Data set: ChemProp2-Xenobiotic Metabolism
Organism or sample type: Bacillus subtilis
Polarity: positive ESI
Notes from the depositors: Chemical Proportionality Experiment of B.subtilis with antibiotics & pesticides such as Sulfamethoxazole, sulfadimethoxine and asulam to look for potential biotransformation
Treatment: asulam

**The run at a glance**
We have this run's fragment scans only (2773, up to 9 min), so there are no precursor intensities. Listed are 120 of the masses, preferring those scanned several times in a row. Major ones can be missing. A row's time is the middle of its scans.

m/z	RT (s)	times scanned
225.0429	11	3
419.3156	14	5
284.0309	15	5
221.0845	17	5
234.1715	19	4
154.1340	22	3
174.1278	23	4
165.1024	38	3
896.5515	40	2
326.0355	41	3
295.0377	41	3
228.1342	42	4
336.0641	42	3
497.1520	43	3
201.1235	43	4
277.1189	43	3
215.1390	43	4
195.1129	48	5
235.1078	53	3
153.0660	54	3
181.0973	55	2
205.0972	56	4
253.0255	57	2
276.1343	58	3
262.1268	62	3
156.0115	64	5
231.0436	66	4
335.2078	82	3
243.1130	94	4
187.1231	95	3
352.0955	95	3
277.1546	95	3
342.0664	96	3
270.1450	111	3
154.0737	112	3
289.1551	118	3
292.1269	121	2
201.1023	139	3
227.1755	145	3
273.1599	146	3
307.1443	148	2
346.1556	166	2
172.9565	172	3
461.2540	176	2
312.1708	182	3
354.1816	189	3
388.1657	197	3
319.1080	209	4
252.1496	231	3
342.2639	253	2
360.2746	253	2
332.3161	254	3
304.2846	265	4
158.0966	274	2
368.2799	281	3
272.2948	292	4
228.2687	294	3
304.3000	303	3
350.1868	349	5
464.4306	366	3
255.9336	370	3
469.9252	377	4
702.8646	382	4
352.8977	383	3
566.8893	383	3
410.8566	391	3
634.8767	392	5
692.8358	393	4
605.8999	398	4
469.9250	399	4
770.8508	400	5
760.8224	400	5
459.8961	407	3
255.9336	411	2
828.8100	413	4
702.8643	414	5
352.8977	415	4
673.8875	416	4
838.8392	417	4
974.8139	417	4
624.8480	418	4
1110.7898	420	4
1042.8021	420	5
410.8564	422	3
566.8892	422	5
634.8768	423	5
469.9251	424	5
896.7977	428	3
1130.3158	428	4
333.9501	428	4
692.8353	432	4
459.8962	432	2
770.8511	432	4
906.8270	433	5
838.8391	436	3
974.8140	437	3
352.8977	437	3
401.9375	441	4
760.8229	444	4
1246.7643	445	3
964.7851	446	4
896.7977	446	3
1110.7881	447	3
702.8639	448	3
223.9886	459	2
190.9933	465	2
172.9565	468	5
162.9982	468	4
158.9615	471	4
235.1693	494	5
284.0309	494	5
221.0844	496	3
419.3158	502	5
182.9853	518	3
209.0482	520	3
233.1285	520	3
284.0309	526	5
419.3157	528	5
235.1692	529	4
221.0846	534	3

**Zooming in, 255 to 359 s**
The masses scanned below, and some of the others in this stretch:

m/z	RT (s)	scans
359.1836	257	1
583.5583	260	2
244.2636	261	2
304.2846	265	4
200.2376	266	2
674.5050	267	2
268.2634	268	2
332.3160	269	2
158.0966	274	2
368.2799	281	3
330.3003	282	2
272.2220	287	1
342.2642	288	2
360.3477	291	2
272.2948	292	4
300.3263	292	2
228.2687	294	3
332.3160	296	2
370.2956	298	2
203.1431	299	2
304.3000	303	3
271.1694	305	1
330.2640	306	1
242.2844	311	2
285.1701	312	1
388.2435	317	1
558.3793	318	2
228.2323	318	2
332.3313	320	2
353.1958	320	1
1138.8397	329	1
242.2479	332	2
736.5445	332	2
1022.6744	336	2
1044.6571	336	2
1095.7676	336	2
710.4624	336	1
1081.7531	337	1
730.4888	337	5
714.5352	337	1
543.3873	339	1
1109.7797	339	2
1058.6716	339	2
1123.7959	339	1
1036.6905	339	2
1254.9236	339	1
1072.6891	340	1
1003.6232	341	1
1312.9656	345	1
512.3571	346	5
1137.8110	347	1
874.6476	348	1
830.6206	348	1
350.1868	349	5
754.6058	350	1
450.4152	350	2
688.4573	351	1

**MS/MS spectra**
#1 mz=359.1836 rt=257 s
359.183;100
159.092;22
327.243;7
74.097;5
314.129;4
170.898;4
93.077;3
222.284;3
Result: Low-mass fragments fit 159.092 C10H11N2+, 74.097 C4H12N+.

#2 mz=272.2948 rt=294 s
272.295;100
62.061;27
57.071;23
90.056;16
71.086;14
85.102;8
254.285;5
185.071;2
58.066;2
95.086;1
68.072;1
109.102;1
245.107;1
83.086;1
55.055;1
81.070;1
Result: Best ion formula, uncertain: C17H38NO+.
Structure candidates for C17H37NO [M+H]+, most likely first: CCCCCCCCCCCCCC(C)NCCO (in silico) (0.11); other (0.89)
Assigned peaks: 272.295 C17H38NO+ (precursor); 254.285 C17H36N+; 95.086 C7H11+; 85.102 C6H13+; 71.086 C5H11+; 62.061 C2H8NO+; 58.066 C3H8N+; 57.071 C4H9+

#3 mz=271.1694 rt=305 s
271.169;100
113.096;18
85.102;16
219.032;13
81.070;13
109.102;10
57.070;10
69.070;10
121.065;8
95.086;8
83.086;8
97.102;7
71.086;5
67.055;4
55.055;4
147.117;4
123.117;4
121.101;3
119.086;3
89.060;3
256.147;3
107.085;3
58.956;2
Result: Best ion formula, uncertain: C18H23O2+.
Assigned peaks: 271.169 C18H23O2+ (precursor); 256.147 C17H20O2+•; 147.117 C11H15+; 123.117 C9H15+; 121.101 C9H13+; 121.065 C8H9O+; 119.086 C9H11+; 113.096 C7H13O+; 109.102 C8H13+; 107.085 C8H11+; 97.102 C7H13+; 95.086 C7H11+; 85.102 C6H13+; 83.086 C6H11+; 81.070 C6H9+; 71.086 C5H11+; 69.070 C5H9+; 67.055 C5H7+; 57.070 C4H9+; 55.055 C4H7+

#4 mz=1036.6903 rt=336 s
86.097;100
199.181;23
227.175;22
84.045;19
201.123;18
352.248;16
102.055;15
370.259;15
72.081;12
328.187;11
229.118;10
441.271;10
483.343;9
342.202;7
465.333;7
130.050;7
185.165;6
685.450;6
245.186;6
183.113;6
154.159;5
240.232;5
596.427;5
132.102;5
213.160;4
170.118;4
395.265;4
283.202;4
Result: Likely formula C53H93N7O13 ([M+H]+, ion C53H94N7O13+). Likely class: Peptidomimetics.
Assigned peaks: 596.427 C32H58N3O7+; 483.343 C26H47N2O6+; 465.333 C26H45N2O5+; 352.248 C20H34NO4+; 328.187 C15H26N3O5+; 283.202 C15H27N2O3+; 245.186 C12H25N2O3+; 240.232 C15H30NO+; 229.118 C10H17N2O4+; 227.175 C12H23N2O2+; 213.160 C11H21N2O2+; 201.123 C9H17N2O3+; 199.181 C11H23N2O+; 185.165 C10H21N2O+; 183.113 C9H15N2O2+; 170.118 C9H16NO2+; 154.159 C10H20N+; 132.102 C6H14NO2+; 130.050 C5H8NO3+; 102.055 C4H8NO2+; 86.097 C5H12N+; 84.045 C4H6NO+; 72.081 C4H10N+

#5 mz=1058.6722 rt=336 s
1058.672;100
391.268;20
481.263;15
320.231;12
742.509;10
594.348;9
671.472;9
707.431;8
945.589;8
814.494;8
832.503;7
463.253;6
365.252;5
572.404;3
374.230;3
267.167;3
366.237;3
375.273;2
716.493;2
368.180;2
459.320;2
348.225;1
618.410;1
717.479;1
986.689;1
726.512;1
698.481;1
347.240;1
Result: Elutes with scan 4, and the two masses fit one molecule, C53H93N7O13, as [M+H]+ there and [M+Na]+ here. So this ion is probably C53H93N7NaO13+.
Assigned peaks: 1058.672 C53H93N7NaO13+ (precursor); 945.589 C47H82N6NaO12+; 375.273 C19H36N4NaO2+; 368.180 C15H27N3NaO6+; 366.237 C17H33N3NaO4+; 348.225 C14H30N5O5+; 347.240 C14H31N6O4+; 320.231 C16H31N3NaO2+

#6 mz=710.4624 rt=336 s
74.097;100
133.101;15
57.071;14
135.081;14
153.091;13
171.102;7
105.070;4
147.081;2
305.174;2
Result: Low-mass fragments fit 171.102 C9H15O3+, 153.091 C9H13O2+, 135.081 C9H11O+, 133.101 C10H13+.

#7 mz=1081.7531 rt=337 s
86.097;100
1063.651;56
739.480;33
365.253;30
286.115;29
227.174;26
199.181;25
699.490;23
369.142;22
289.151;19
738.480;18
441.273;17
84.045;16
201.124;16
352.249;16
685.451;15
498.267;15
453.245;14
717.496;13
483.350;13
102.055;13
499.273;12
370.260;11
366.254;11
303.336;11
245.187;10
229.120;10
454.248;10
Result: Likely formula C55H97N7O13 ([M+NH4]+, ion C55H101N8O13+). Likely class: Peptidomimetics. A better scan would help confirm this.
Assigned peaks: 717.496 C42H69O9+; 499.273 C18H39N6O10+; 352.249 C20H34NO4+; 289.151 C11H21N4O5+; 286.115 C10H16N5O5+; 245.187 C12H25N2O3+; 201.124 C9H17N2O3+; 199.181 C11H23N2O+; 102.055 C4H8NO2+; 86.097 C5H12N+; 84.045 C4H6NO+

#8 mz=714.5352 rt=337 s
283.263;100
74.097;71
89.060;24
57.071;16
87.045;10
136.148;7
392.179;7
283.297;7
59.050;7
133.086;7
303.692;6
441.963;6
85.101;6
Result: Composition C36H76NO12+; not identified further.
Assigned peaks: 133.086 C6H13O3+; 89.060 C4H9O2+; 87.045 C4H7O2+; 85.101 C6H13+; 59.050 C3H7O+; 57.071 C4H9+

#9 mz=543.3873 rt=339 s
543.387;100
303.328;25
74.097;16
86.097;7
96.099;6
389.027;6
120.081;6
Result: Low-mass fragments fit 120.081 C8H10N+, 86.097 C5H12N+, 74.097 C4H12N+.

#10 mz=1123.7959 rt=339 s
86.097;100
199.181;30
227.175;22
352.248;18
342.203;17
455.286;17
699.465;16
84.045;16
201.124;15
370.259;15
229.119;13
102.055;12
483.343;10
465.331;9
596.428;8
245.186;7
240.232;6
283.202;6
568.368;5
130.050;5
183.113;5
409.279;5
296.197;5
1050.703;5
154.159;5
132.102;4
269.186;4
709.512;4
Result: Likely formula C58H103N7O13 ([M+NH4]+, ion C58H107N8O13+).
Assigned peaks: 483.343 C26H47N2O6+; 465.331 C22H41N8O3+; 370.259 C20H36NO5+; 342.203 C16H28N3O5+; 296.197 C15H26N3O3+; 283.202 C15H27N2O3+; 245.186 C12H25N2O3+; 240.232 C15H30NO+; 229.119 C10H17N2O4+; 227.175 C12H23N2O2+; 201.124 C9H17N2O3+; 199.181 C11H23N2O+; 183.113 C9H15N2O2+; 154.159 C10H20N+; 130.050 C5H8NO3+; 102.055 C4H8NO2+; 86.097 C5H12N+; 84.045 C4H6NO+

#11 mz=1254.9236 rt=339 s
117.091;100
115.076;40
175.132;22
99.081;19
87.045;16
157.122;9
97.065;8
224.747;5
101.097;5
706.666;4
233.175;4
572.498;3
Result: Likely CC(O)COC(C)COC(C)COC(C)COC(C)COC(C)COC(C)COC(C)COC(C)COC(C)COC(C)COC(C)COC(C)COC(C)COC(C)COC(C)COC(C)COC(C)COC(C)COC(C)COC(C)CO (C63H128O22, [M+NH4]+).
Structure candidates for C63H128O22 [M+NH4]+, most likely first: CC(O)COC(C)COC(C)COC(C)COC(C)COC(C)COC(C)COC(C)COC(C)COC(C)COC(C)COC(C)COC(C)COC(C)COC(C)COC(C)COC(C)COC(C)COC(C)COC(C)COC(C)CO (0.77); other (0.23)
Assigned peaks: 175.132 C9H19O3+; 157.122 C9H17O2+; 117.091 C6H13O2+; 115.076 C6H11O2+; 101.097 C6H13O+; 99.081 C6H11O+; 97.065 C6H9O+; 87.045 C4H7O2+

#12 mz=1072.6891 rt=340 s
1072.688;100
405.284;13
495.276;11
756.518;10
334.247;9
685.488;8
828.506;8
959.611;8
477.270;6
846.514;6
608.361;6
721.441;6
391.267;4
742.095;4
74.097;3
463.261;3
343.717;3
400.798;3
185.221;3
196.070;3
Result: [M+Na]+ of C54H95N7O13; a weak lead is CC(C)CCCCCCCCCCC1CC(O)=NC(CCC(=O)O)C(O)=NC(CC(C)C)C(O)=NC(CC(C)C)C(O)=NC(CC(C)C)C(O)=NC(CC(=O)O)C(O)=NC(CC(C)C)C(O)=NC(C(C)C)C(=O)O1 or something close to it. Likely class: Peptidomimetics.
Assigned peaks: 1072.688 C54H95N7NaO13+ (precursor); 846.514 C45H72N3O12+; 828.506 C37H71N7NaO12+; 405.284 C20H38N4NaO3+; 391.267 C16H35N6O5+; 334.247 C17H33N3NaO2+; 196.070 C6H11N3NaO3+; 74.097 C4H12N+

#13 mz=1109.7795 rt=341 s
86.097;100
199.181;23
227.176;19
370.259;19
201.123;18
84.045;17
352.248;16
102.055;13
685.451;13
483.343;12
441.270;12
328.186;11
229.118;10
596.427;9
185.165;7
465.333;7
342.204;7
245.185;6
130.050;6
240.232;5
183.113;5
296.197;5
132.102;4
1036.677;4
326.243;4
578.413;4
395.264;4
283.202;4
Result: Likely formula C57H101N7O13 ([M+NH4]+, ion C57H105N8O13+).
Assigned peaks: 483.343 C26H47N2O6+; 441.270 C20H41O10+; 370.259 C20H36NO5+; 352.248 C20H34NO4+; 342.204 C17H24N7O+; 328.186 C13H24N6O4+•; 296.197 C15H26N3O3+; 240.232 C15H30NO+; 229.118 C10H17N2O4+; 227.176 C12H23N2O2+; 201.123 C9H17N2O3+; 199.181 C11H23N2O+; 185.165 C10H21N2O+; 183.113 C9H15N2O2+; 132.102 C6H14NO2+; 130.050 C5H8NO3+; 102.055 C4H8NO2+; 86.097 C5H12N+; 84.045 C4H6NO+

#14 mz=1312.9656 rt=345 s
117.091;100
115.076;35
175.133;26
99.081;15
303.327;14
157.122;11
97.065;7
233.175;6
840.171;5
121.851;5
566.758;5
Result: [M+NH4]+ of C66H134O23; best candidate, uncertain: CC(O)COC(C)COC(C)COC(C)COC(C)COC(C)COC(C)COC(C)COC(C)COC(C)COC(C)COC(C)COC(C)COC(C)COC(C)COC(C)COC(C)COC(C)COC(C)COC(C)COC(C)COC(C)CO.
Structure candidates for C66H134O23 [M+NH4]+, most likely first: CC(O)COC(C)COC(C)COC(C)COC(C)COC(C)COC(C)COC(C)COC(C)COC(C)COC(C)COC(C)COC(C)COC(C)COC(C)COC(C)COC(C)COC(C)COC(C)COC(C)COC(C)COC(C)CO (0.61); other (0.39)
Assigned peaks: 233.175 C12H25O4+; 175.133 C9H19O3+; 157.122 C9H17O2+; 117.091 C6H13O2+; 115.076 C6H11O2+; 99.081 C6H11O+; 97.065 C6H9O+

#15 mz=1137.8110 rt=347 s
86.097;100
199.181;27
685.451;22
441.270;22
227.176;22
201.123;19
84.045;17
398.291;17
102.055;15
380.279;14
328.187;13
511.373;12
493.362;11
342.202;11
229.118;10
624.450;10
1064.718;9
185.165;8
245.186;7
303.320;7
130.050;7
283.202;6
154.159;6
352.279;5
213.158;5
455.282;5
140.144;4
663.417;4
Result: Likely formula C59H105N7O13 ([M+NH4]+, ion C59H109N8O13+).
Assigned peaks: 511.373 C24H47N8O4+; 493.362 C24H45N8O3+; 441.270 C20H41O10+; 398.291 C22H40NO5+; 380.279 C18H34N7O2+; 342.202 C16H28N3O5+; 328.187 C15H26N3O5+; 283.202 C15H27N2O3+; 245.186 C12H25N2O3+; 229.118 C10H17N2O4+; 227.176 C12H23N2O2+; 201.123 C9H17N2O3+; 199.181 C11H23N2O+; 185.165 C10H21N2O+; 154.159 C10H20N+; 140.144 C9H18N+; 130.050 C5H8NO3+; 102.055 C4H8NO2+; 86.097 C5H12N+; 84.045 C4H6NO+

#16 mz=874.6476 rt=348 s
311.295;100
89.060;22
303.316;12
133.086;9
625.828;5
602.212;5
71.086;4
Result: Likely formula C44H88O15 ([M+NH4]+, ion C44H92NO15+).
Structure candidates for C44H88O15 [M+NH4]+, most likely first: CCCCCCCCCCCCCCCCCC(=O)OCCOCCOCCOCCOCCOCCOCCOCCOCCOCCOCCOCCOCCO (in silico) (0.22); other (0.78)
Assigned peaks: 311.295 C20H39O2+; 133.086 C6H13O3+; 89.060 C4H9O2+

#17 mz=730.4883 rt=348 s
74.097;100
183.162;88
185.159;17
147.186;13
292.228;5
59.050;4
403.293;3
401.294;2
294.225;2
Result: Low-mass fragments fit 74.097 C4H12N+. Tentative formulas, best first: C42H68NO9+ 0.39.

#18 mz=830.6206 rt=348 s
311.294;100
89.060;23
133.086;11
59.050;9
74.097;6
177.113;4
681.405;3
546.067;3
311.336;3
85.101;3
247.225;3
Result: Likely CCCCCCCCCCCCCCCCCC(=O)OCCOCCOCCOCCOCCOCCOCCOCCOCCOCCOCCOCCO or a close isomer (C42H84O14, [M+NH4]+). Likely class: Fatty Acyls.
Assigned peaks: 311.294 C20H39O2+; 133.086 C6H13O3+; 89.060 C4H9O2+; 59.050 C3H7O+

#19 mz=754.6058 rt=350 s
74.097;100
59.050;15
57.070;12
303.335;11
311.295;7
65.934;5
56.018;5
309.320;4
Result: Low-mass fragments fit 74.097 C4H12N+. Tentative formulas, best first: C40H84NO11+ 0.13.

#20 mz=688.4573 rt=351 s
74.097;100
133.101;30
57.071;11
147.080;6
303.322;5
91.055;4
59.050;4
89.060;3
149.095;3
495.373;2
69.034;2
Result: Low-mass fragments fit 147.080 C10H11O+, 133.101 C10H13+.

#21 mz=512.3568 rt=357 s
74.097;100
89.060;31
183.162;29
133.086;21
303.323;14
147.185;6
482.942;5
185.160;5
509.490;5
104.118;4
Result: Low-mass fragments fit 133.086 C6H13O3+, 89.060 C4H9O2+, 74.097 C4H12N+.

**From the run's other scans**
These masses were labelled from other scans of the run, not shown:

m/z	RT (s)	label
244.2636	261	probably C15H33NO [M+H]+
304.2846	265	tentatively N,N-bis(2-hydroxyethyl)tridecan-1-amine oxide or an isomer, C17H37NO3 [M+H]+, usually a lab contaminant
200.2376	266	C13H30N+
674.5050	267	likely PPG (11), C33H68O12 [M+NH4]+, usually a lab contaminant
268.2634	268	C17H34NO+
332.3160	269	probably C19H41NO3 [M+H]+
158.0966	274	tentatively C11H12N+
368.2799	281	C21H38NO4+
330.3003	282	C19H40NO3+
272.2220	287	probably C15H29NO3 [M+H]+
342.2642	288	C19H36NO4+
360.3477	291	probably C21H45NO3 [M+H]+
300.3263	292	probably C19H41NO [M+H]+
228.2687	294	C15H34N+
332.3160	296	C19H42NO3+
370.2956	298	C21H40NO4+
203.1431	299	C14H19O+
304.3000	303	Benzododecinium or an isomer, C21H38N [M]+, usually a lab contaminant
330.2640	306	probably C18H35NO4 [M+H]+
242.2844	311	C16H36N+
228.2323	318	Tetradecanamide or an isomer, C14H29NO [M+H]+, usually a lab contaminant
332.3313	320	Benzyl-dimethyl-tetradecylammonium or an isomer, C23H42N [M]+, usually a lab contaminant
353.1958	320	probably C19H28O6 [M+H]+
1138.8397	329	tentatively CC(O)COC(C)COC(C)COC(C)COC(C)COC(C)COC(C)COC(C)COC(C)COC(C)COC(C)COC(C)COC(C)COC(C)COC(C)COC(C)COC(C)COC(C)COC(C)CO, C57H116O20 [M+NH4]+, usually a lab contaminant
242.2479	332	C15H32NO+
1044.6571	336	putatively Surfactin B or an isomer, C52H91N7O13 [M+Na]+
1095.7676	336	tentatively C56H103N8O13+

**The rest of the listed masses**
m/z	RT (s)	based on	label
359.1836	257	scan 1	unassigned
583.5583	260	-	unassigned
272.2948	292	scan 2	tentatively C17H38NO+
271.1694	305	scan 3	tentatively C18H23O2+
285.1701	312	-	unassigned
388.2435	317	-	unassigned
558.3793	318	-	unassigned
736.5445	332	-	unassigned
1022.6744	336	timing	probably [M+H]+ of the molecule that gives 1044.6571 (putatively Surfactin B or an isomer)
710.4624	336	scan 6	unassigned
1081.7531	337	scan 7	probably C55H97N7O13 [M+NH4]+
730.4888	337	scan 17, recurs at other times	unassigned (perhaps background, or a peak's tail)
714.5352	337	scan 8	C36H76NO12+
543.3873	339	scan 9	unassigned
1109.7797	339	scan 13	probably C57H101N7O13 [M+NH4]+
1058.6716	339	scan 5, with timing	probably [M+Na]+ of the molecule that gives 1036.6905 (C53H93N7O13)
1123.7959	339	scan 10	probably C58H103N7O13 [M+NH4]+
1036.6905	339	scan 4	probably C53H93N7O13 [M+H]+
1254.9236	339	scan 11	likely CC(O)COC(C)COC(C)COC(C)COC(C)COC(C)COC(C)COC(C)COC(C)COC(C)COC(C)COC(C)COC(C)COC(C)COC(C)COC(C)COC(C)COC(C)COC(C)COC(C)COC(C)CO, C63H128O22 [M+NH4]+, usually a lab contaminant
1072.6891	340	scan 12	tentatively CC(C)CCCCCCCCCCC1CC(O)=NC(CCC(=O)O)C(O)=NC(CC(C)C)C(O)=NC(CC(C)C)C(O)=NC(CC(C)C)C(O)=NC(CC(=O)O)C(O)=NC(CC(C)C)C(O)=NC(C(C)C)C(=O)O1 or an isomer, C54H95N7O13 [M+Na]+
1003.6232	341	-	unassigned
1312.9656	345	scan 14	tentatively CC(O)COC(C)COC(C)COC(C)COC(C)COC(C)COC(C)COC(C)COC(C)COC(C)COC(C)COC(C)COC(C)COC(C)COC(C)COC(C)COC(C)COC(C)COC(C)COC(C)COC(C)COC(C)CO, C66H134O23 [M+NH4]+, usually a lab contaminant
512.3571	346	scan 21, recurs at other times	unassigned (perhaps background, or a peak's tail)
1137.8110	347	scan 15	probably C59H105N7O13 [M+NH4]+
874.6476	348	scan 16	probably C44H88O15 [M+NH4]+
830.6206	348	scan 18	likely CCCCCCCCCCCCCCCCCC(=O)OCCOCCOCCOCCOCCOCCOCCOCCOCCOCCOCCOCCO or an isomer, C42H84O14 [M+NH4]+, usually a lab contaminant
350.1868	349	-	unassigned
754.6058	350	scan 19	unassigned
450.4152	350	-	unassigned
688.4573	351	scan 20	unassigned

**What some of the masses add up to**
- At 336 s, 2 masses probably come from one molecule, putatively Surfactin B or an isomer (C52H91N7O13): 1044.6571 [M+Na]+ and 1022.6744 [M+H]+.
- At 339 s, 2 masses probably come from one molecule, C53H93N7O13: 1036.6905 [M+H]+ and 1058.6716 [M+Na]+.